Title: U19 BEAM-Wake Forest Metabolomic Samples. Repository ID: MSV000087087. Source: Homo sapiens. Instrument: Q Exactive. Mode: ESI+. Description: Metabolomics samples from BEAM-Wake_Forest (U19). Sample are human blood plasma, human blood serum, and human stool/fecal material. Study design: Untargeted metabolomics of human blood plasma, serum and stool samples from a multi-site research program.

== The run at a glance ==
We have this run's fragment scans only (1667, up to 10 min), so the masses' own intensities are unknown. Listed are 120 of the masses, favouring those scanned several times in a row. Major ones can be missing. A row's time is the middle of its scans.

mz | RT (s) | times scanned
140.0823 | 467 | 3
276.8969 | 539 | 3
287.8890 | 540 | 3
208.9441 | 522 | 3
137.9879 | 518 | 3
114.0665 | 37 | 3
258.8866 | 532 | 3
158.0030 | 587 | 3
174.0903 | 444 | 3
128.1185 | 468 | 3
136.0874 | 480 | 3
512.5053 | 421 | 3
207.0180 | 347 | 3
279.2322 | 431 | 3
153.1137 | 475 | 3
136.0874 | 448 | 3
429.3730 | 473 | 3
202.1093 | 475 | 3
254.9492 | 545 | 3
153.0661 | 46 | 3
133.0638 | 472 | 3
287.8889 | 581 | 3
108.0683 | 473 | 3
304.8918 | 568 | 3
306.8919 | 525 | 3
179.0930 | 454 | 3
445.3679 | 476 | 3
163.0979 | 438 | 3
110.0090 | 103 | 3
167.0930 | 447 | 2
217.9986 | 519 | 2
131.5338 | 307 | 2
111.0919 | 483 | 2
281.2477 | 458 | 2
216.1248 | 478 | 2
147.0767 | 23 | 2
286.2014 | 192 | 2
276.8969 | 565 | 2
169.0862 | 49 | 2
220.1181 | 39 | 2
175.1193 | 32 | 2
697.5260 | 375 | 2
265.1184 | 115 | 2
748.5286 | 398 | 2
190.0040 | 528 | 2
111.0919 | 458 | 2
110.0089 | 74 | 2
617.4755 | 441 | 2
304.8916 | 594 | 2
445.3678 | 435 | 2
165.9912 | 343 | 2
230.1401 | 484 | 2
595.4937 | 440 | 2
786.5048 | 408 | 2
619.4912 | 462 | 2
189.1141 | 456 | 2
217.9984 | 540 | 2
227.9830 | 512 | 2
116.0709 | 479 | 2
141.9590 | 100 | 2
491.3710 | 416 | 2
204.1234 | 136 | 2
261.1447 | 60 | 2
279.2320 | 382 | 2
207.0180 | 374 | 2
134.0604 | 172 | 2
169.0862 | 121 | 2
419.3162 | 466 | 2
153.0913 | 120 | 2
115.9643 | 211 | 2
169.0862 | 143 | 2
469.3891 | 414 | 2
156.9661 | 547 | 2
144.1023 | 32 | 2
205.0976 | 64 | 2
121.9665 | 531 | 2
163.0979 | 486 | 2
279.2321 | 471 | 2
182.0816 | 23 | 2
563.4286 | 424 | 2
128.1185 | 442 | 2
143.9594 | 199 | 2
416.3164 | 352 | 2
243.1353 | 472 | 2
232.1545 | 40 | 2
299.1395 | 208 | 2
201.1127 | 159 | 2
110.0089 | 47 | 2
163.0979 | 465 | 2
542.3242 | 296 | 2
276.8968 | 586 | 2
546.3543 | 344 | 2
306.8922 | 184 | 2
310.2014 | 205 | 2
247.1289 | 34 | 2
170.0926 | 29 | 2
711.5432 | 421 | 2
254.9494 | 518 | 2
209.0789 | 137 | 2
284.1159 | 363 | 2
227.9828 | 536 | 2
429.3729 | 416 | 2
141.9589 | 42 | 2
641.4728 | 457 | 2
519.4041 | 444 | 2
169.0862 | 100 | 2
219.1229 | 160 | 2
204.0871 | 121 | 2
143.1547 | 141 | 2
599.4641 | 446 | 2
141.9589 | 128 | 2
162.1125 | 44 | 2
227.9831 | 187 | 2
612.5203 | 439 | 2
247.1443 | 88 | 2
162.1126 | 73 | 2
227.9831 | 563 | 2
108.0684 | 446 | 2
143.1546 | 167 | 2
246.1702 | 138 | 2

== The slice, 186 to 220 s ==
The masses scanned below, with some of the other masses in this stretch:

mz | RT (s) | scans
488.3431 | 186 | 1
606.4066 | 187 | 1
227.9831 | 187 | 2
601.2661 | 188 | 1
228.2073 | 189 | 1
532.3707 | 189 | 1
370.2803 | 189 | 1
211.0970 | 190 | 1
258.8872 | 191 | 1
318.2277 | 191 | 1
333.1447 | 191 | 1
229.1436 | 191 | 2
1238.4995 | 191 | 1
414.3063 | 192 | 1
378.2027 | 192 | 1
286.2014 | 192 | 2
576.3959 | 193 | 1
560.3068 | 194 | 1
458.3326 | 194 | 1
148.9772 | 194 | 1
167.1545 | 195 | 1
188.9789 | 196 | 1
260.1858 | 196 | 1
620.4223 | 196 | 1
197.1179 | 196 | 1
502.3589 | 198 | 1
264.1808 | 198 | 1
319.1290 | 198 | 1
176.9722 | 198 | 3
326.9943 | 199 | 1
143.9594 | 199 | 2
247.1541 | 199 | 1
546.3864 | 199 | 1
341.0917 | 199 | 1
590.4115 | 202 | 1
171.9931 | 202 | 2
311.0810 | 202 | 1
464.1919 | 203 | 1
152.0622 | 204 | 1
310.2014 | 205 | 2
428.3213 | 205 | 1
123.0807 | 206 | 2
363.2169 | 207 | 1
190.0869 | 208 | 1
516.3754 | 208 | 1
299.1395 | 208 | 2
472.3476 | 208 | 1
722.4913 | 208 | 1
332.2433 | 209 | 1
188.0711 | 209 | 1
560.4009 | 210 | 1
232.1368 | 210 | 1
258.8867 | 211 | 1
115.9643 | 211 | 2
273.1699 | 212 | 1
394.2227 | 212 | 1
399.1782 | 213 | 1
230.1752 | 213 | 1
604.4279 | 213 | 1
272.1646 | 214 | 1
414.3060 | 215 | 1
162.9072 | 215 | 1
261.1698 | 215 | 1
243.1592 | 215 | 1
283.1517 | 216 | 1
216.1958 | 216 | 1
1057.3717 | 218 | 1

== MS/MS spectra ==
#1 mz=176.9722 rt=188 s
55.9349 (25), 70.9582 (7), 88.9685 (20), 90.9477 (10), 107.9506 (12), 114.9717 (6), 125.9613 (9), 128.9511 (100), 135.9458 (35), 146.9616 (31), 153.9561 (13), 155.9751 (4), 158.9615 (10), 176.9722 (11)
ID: Reads as inorganic or metal-containing ion. Confidence 0.80.

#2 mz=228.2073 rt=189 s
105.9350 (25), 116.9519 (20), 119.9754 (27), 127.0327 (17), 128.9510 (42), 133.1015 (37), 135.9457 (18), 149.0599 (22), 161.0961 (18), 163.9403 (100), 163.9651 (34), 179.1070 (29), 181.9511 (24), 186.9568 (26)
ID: Reads as inorganic or metal-containing ion. This scan alone may not settle the call. Confidence 0.78.

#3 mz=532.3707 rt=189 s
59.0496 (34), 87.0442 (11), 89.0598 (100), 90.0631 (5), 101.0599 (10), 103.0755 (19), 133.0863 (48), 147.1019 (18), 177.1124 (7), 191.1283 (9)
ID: Likely formula C24H50O11 ([M+NH4]+, ion C24H54NO11+). Confidence 0.89.
Peak assignments:
191.1283 C9H19O4+
177.1124 C8H17O4+
147.1019 C7H15O3+
133.0863 C6H13O3+
103.0755 C5H11O2+
101.0599 C5H9O2+
89.0598 C4H9O2+
87.0442 C4H7O2+
59.0496 C3H7O+
Ranked candidates for C24H50O11 [M+NH4]+:
COCCOCCOCCOCCOCCOCCOCCOCCOCCOCCOC(C)C 17%
something else 83%

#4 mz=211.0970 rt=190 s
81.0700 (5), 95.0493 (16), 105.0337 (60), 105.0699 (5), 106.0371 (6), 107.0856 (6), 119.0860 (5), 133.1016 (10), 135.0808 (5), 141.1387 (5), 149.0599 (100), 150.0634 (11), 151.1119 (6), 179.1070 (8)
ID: Tentatively 2-(2-Hydroxyethoxy)ethyl benzoate, O=C(OCCOCCO)c1ccccc1 or a related isomer (C11H14O4, [M+H]+). Confidence 0.51.
Peak assignments:
149.0599 C9H9O2+ loss of C2H6O2
135.0808 C9H11O+ loss of C2H4O3
133.1016 C10H13+ loss of CH2O4
119.0860 C9H11+ loss of C2H4O4
107.0856 C8H11+
105.0699 C8H9+
105.0337 C7H5O+
95.0493 C6H7O+
81.0700 C6H9+
Ranked candidates for C11H14O4 [M+H]+:
2-(2-Hydroxyethoxy)ethyl benzoate, O=C(OCCOCCO)c1ccccc1 44%
something else 56%

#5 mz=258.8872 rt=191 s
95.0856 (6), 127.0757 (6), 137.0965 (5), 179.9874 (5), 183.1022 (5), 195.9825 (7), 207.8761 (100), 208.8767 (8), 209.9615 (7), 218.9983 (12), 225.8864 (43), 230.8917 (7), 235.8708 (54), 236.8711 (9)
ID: Reads as iron adduct ion (Fe2C5H4N2O2Na+). Confidence 0.61.

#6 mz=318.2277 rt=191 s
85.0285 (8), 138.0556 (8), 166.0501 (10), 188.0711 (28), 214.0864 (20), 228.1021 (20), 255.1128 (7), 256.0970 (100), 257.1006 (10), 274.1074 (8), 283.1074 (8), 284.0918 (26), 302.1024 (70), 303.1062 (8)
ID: Ion formula C16H32NO5+; adduct and structure open. This scan alone may not settle the call. Much of the strong signal is not assigned to this ion.

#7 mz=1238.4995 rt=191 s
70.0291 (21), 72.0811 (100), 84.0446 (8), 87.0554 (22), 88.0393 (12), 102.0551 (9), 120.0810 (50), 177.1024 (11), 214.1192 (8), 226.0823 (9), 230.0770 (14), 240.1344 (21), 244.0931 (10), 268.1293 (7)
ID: Low-mass fragments fit 120.0810 C8H10N+, 102.0551 C4H8NO2+, 88.0393 C3H6NO2+, 87.0554 C3H7N2O+, 84.0446 C4H6NO+, 72.0811 C4H10N+, 70.0291 C3H4NO+. Often a marker: 120.0810 (phenylalanine immonium); isomers are possible.

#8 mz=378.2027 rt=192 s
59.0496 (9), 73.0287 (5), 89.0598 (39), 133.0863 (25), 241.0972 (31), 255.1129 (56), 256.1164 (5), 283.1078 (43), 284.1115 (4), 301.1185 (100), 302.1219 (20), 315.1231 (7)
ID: Ion formula probably C19H28N3O5+. Confidence 0.51.
Peak assignments:
301.1185 C16H17N2O4+
283.1078 C16H15N2O3+
73.0287 C3H5O2+
59.0496 C3H7O+

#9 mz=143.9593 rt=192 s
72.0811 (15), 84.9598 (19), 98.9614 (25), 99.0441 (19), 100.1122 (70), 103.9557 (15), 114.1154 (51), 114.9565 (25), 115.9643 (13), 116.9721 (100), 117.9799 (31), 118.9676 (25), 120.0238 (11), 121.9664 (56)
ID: Losses from the precursor: CO to 115.9643.

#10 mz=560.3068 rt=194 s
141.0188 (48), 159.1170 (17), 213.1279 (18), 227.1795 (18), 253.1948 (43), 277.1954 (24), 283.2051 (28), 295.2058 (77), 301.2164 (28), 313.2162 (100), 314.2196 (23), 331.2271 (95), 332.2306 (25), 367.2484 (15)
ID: Likely formula C27H42O11 ([M+NH4]+, ion C27H46NO11+). Confidence 0.90. Likely class: Steroids and steroid derivatives.
Peak assignments:
367.2484 C21H35O5+
331.2271 C21H31O3+
301.2164 C20H29O2+
295.2058 C21H27O+
277.1954 C21H25+
253.1948 C19H25+
227.1795 C17H23+
213.1279 C15H17O+
159.1170 C12H15+
141.0188 C6H5O4+
Ranked candidates for C27H42O11 [M+NH4]+:
CC12CCC(OC3OC(C(=O)O)C(O)C(O)C3O)CC1CCC1C2C(O)CC2(C)C1CCC2(O)C(=O)CO 12%
Cortolone-3-glucuronide, CC12CC(OC3OC(C(=O)O)C(O)C(O)C3O)CCC1CCC1C2C(=O)CC2(C)C1CCC2(O)C(O)CO 9%
something else 79%

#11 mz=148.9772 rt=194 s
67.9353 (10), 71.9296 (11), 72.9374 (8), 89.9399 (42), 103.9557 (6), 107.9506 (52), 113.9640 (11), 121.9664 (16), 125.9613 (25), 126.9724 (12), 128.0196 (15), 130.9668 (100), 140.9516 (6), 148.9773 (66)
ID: Reads as inorganic or metal-containing ion. Confidence 0.80.

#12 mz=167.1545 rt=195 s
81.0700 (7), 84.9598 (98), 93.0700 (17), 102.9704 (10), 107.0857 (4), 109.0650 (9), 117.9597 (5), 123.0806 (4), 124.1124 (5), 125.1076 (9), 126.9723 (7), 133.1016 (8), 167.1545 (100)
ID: Ion formula probably C10H19N2+. This spectrum alone may not be enough to confirm it.

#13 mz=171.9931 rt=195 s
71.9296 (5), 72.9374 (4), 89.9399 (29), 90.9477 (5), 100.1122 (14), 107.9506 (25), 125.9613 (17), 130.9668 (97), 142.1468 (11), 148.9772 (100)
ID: Reads as inorganic or metal-containing ion. Confidence 0.80.

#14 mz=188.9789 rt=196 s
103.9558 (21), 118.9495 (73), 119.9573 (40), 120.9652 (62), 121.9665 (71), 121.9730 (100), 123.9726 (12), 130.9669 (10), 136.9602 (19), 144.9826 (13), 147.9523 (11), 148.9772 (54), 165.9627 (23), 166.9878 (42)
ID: Reads as inorganic or metal-containing ion. Confidence 0.80.

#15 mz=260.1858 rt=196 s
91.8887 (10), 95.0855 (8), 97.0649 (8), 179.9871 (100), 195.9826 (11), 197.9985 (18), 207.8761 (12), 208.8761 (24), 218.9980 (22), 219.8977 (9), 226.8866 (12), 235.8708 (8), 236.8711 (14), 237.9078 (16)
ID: Ion formula probably C13H26NO4+. Much of the strong signal is not assigned to this ion.

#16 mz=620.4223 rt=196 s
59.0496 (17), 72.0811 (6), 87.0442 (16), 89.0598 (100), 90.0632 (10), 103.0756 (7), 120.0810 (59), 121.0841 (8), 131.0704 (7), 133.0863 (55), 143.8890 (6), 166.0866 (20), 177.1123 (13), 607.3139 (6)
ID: Ion formula probably C28H62NO13+. Confidence 0.83. Likely class: Organooxygen compounds.
Peak assignments:
177.1123 C8H17O4+
166.0866 C9H12NO2+
133.0863 C6H13O3+
131.0704 C6H11O3+
103.0756 C5H11O2+
89.0598 C4H9O2+
87.0442 C4H7O2+
59.0496 C3H7O+

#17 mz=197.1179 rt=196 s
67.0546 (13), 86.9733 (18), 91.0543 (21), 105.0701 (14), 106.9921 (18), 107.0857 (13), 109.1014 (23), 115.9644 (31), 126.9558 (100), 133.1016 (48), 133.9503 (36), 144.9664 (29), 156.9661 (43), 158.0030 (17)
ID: Ion formula probably C11H17O3+. Much of the strong signal is not assigned to this ion.

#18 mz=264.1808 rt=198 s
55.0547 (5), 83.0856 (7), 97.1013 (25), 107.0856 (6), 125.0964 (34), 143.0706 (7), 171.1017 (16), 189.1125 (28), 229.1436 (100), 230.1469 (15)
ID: Tentatively 9-(3-hydroxypropoxy)-9-oxononanoic acid, O=C(O)CCCCCCCC(=O)OCCCO or a related isomer (C12H22O5, [M+NH4]+). Confidence 0.52.
Peak assignments:
229.1436 C12H21O4+ loss of H2O + NH3
189.1125 C9H17O4+ loss of C3H9NO
171.1017 C9H15O3+
143.0706 C7H11O3+
125.0964 C8H13O+
107.0856 C8H11+
97.1013 C7H13+
83.0856 C6H11+
55.0547 C4H7+
Ranked candidates for C12H22O5 [M+NH4]+:
9-(3-hydroxypropoxy)-9-oxononanoic acid, O=C(O)CCCCCCCC(=O)OCCCO 31%
9-(2-hydroxypropoxy)-9-oxononanoic acid, CC(O)COC(=O)CCCCCCCC(=O)O 19%
something else 50%

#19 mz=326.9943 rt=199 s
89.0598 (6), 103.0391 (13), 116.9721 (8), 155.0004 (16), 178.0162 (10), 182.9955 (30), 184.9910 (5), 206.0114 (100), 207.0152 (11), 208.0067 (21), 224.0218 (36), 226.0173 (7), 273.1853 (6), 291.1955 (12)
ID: Low-mass fragments fit 103.0391 C4H7O3+, 89.0598 C4H9O2+.

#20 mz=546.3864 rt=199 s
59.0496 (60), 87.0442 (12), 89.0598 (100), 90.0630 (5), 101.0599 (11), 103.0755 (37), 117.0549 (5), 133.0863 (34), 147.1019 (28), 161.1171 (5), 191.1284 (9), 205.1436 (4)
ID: Ion formula probably C25H56NO11+. Confidence 0.61. Likely class: Organooxygen compounds.
Peak assignments:
205.1436 C10H21O4+
191.1284 C9H19O4+
161.1171 C8H17O3+
147.1019 C7H15O3+
133.0863 C6H13O3+
117.0549 C5H9O3+
103.0755 C5H11O2+
101.0599 C5H9O2+
89.0598 C4H9O2+
87.0442 C4H7O2+
59.0496 C3H7O+
Ranked candidates for C25H52O11 [M+NH4]+:
CCCCOCCOCCOCCOCCOCCOCCOCCOCCOCCOCCOC 24%
something else 76%

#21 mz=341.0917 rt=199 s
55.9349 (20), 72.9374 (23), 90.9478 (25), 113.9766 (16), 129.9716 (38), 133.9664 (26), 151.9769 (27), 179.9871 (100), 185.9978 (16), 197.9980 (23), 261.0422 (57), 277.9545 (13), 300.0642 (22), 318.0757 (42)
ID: Reads as iron adduct ion (FeC14H23NO5+). Confidence 0.85.

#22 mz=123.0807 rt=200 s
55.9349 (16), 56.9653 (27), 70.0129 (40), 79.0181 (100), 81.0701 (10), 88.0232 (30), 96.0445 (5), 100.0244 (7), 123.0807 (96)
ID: Ion formula C8H11O+; adduct and structure open. May be an in-source fragment.

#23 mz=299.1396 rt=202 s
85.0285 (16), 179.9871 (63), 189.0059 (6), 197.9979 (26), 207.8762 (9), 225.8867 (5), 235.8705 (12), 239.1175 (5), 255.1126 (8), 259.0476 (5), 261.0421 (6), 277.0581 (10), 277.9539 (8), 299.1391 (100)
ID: Ion formula probably C17H19N2O3+. This scan alone may not settle the call.

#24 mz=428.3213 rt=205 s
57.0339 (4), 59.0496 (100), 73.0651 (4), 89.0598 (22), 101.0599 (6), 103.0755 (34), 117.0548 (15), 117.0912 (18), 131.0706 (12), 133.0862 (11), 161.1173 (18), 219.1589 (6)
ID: Likely formula C20H42O8 ([M+NH4]+, ion C20H46NO8+). Confidence 0.93. Likely class: Organooxygen compounds.
Peak assignments:
219.1589 C11H23O4+
161.1173 C8H17O3+
133.0862 C6H13O3+
131.0706 C6H11O3+
117.0912 C6H13O2+
117.0548 C5H9O3+
103.0755 C5H11O2+
101.0599 C5H9O2+
89.0598 C4H9O2+
73.0651 C4H9O+
59.0496 C3H7O+
57.0339 C3H5O+
Ranked candidates for C20H42O8 [M+NH4]+:
CC(O)COC(C)COC(C)COC(C)COC(C)COC(C)COCCO (in silico) 13%
CC(CO)OCC(C)OCC(C)OCC(C)OCC(C)OCC(C)OCCO (in silico) 4%
something else 83%

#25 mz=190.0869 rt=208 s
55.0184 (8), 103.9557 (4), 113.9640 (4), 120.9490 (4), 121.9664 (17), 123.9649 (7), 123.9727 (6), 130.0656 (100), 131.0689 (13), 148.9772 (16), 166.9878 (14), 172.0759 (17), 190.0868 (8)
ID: Likely formula C11H11NO2 ([M+H]+, ion C11H12NO2+). Confidence 0.90.
Peak assignments:
190.0868 C11H12NO2+ (precursor)
172.0759 C11H10NO+ loss of H2O
130.0656 C9H8N+ loss of C2H4O2
55.0184 C3H3O+
Ranked candidates for C11H11NO2 [M+H]+:
Indole-3-propionic acid, O=C(O)CCc1c[nH]c2ccccc12 38%
something else 62%

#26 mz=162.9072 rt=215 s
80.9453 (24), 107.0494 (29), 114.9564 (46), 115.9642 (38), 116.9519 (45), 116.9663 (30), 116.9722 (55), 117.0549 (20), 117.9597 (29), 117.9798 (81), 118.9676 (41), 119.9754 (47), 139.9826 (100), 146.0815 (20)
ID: Reads as inorganic or metal-containing ion. Confidence 0.65.

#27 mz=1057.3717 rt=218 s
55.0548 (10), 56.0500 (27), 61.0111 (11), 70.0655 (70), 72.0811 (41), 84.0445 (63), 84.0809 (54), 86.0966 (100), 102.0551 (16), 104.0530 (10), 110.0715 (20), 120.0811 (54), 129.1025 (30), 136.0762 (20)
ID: Low-mass fragments fit 136.0762 C8H10NO+, 129.1025 C6H13N2O+, 120.0811 C8H10N+, 110.0715 C5H8N3+, 102.0551 C4H8NO2+, 86.0966 C5H12N+, 84.0809 C5H10N+, 84.0445 C4H6NO+, 72.0811 C4H10N+, 70.0655 C4H8N+, 56.0500 C3H6N+, 55.0548 C4H7+. Often a marker: 136.0762 (tyrosine immonium), 120.0811 (phenylalanine immonium), 110.0715 (histidine immonium); isomers are possible.

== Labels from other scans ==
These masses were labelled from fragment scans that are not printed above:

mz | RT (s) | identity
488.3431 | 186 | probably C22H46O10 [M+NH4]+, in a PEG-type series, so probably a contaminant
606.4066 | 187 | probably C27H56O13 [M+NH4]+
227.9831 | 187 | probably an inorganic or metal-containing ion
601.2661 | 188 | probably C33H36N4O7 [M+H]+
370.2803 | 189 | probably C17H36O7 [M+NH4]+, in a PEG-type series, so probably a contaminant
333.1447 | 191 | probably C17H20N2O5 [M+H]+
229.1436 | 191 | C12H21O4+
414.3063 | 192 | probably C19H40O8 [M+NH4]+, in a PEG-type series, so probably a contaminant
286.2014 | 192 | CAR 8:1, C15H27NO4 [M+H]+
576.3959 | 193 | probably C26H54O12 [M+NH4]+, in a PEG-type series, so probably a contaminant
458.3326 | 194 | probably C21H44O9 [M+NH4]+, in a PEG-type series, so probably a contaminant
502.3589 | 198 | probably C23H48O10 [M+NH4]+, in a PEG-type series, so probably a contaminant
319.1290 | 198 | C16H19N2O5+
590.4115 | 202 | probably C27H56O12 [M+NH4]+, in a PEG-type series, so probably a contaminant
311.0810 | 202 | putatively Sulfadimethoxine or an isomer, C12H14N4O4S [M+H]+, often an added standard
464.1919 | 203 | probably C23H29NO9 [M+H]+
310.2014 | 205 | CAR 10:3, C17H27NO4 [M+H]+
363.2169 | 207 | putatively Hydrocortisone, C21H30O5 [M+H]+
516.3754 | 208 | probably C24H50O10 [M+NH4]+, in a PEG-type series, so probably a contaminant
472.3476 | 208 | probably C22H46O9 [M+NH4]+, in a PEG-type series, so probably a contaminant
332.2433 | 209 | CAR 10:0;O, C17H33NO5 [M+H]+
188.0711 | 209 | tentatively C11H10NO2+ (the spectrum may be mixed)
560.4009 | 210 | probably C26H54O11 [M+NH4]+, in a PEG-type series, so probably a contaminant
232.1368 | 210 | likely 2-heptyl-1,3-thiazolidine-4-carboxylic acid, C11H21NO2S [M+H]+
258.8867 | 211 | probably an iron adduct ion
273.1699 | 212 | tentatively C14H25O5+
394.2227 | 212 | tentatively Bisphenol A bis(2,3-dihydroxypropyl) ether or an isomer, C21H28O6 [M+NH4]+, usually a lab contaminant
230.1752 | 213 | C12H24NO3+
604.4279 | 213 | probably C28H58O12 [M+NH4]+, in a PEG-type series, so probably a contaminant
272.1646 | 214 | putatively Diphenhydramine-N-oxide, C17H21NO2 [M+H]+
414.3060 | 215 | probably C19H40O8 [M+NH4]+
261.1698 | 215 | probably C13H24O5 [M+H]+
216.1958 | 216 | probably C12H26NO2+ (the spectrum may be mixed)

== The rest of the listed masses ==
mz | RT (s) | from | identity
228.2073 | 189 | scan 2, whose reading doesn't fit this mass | unknown
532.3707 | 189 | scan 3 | probably C24H50O11 [M+NH4]+, in a PEG-type series, so probably a contaminant
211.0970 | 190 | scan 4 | tentatively 2-(2-Hydroxyethoxy)ethyl benzoate or an isomer, C11H14O4 [M+H]+, usually a lab contaminant
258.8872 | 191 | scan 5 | probably an iron adduct ion
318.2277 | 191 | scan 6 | probably C16H32NO5+ (the spectrum may be mixed)
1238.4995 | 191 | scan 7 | unknown
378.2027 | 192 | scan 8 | tentatively C19H28N3O5+
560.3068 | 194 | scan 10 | probably C27H42O11 [M+NH4]+
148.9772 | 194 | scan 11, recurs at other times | probably an inorganic or metal-containing ion (perhaps background, or a peak's tail)
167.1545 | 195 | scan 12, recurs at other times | tentatively C10H19N2+ (perhaps background, or a peak's tail)
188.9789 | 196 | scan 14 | probably an inorganic or metal-containing ion
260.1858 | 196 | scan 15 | tentatively C13H26NO4+ (the spectrum may be mixed)
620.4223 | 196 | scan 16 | tentatively C28H62NO13+, in a PEG-type series, so probably a contaminant
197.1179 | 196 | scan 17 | tentatively C11H17O3+ (the spectrum may be mixed)
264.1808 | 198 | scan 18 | tentatively 9-(3-hydroxypropoxy)-9-oxononanoic acid or an isomer, C12H22O5 [M+NH4]+, usually a lab contaminant
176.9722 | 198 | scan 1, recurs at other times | probably an inorganic or metal-containing ion (perhaps background, or a peak's tail)
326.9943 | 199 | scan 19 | unknown
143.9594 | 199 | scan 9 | unknown
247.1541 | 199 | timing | probably [M+H]+ of the molecule that gives 264.1808 (tentatively 9-(3-hydroxypropoxy)-9-oxononanoic acid or an isomer), usually a lab contaminant
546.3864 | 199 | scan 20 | tentatively C25H56NO11+, in a PEG-type series, so probably a contaminant
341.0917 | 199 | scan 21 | probably an iron adduct ion
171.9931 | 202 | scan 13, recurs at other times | probably an inorganic or metal-containing ion (perhaps background, or a peak's tail)
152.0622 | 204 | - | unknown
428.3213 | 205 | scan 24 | probably C20H42O8 [M+NH4]+, in a PEG-type series, so probably a contaminant
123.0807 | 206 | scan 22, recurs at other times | probably C8H11O+ (perhaps background, or a peak's tail)
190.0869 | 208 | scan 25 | probably C11H11NO2 [M+H]+
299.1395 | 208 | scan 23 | tentatively C17H19N2O3+
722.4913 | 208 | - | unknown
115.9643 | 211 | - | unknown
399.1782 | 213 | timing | probably [M+Na]+ of the molecule that gives 394.2227 (tentatively Bisphenol A bis(2,3-dihydroxypropyl) ether or an isomer), usually a lab contaminant
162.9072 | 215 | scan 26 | probably an inorganic or metal-containing ion
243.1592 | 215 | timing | probably [M+H-H2O]+ of the molecule that gives 261.1698 (C13H24O5)
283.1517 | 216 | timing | probably [M+Na]+ of the molecule that gives 261.1698 (C13H24O5)
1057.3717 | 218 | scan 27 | unknown

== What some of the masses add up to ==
- At 198 s, 2 masses probably come from one molecule, tentatively 9-(3-hydroxypropoxy)-9-oxononanoic acid or an isomer (C12H22O5), usually a lab contaminant: 264.1808 [M+NH4]+ and 247.1541 [M+H]+.
- At 212 s, 2 masses probably come from one molecule, tentatively Bisphenol A bis(2,3-dihydroxypropyl) ether or an isomer (C21H28O6), usually a lab contaminant: 394.2227 [M+NH4]+ and 399.1782 [M+Na]+.
- At 215 s, 3 masses probably come from one molecule, C13H24O5: 261.1698 [M+H]+, 283.1517 [M+Na]+ and 243.1592 [M+H-H2O]+.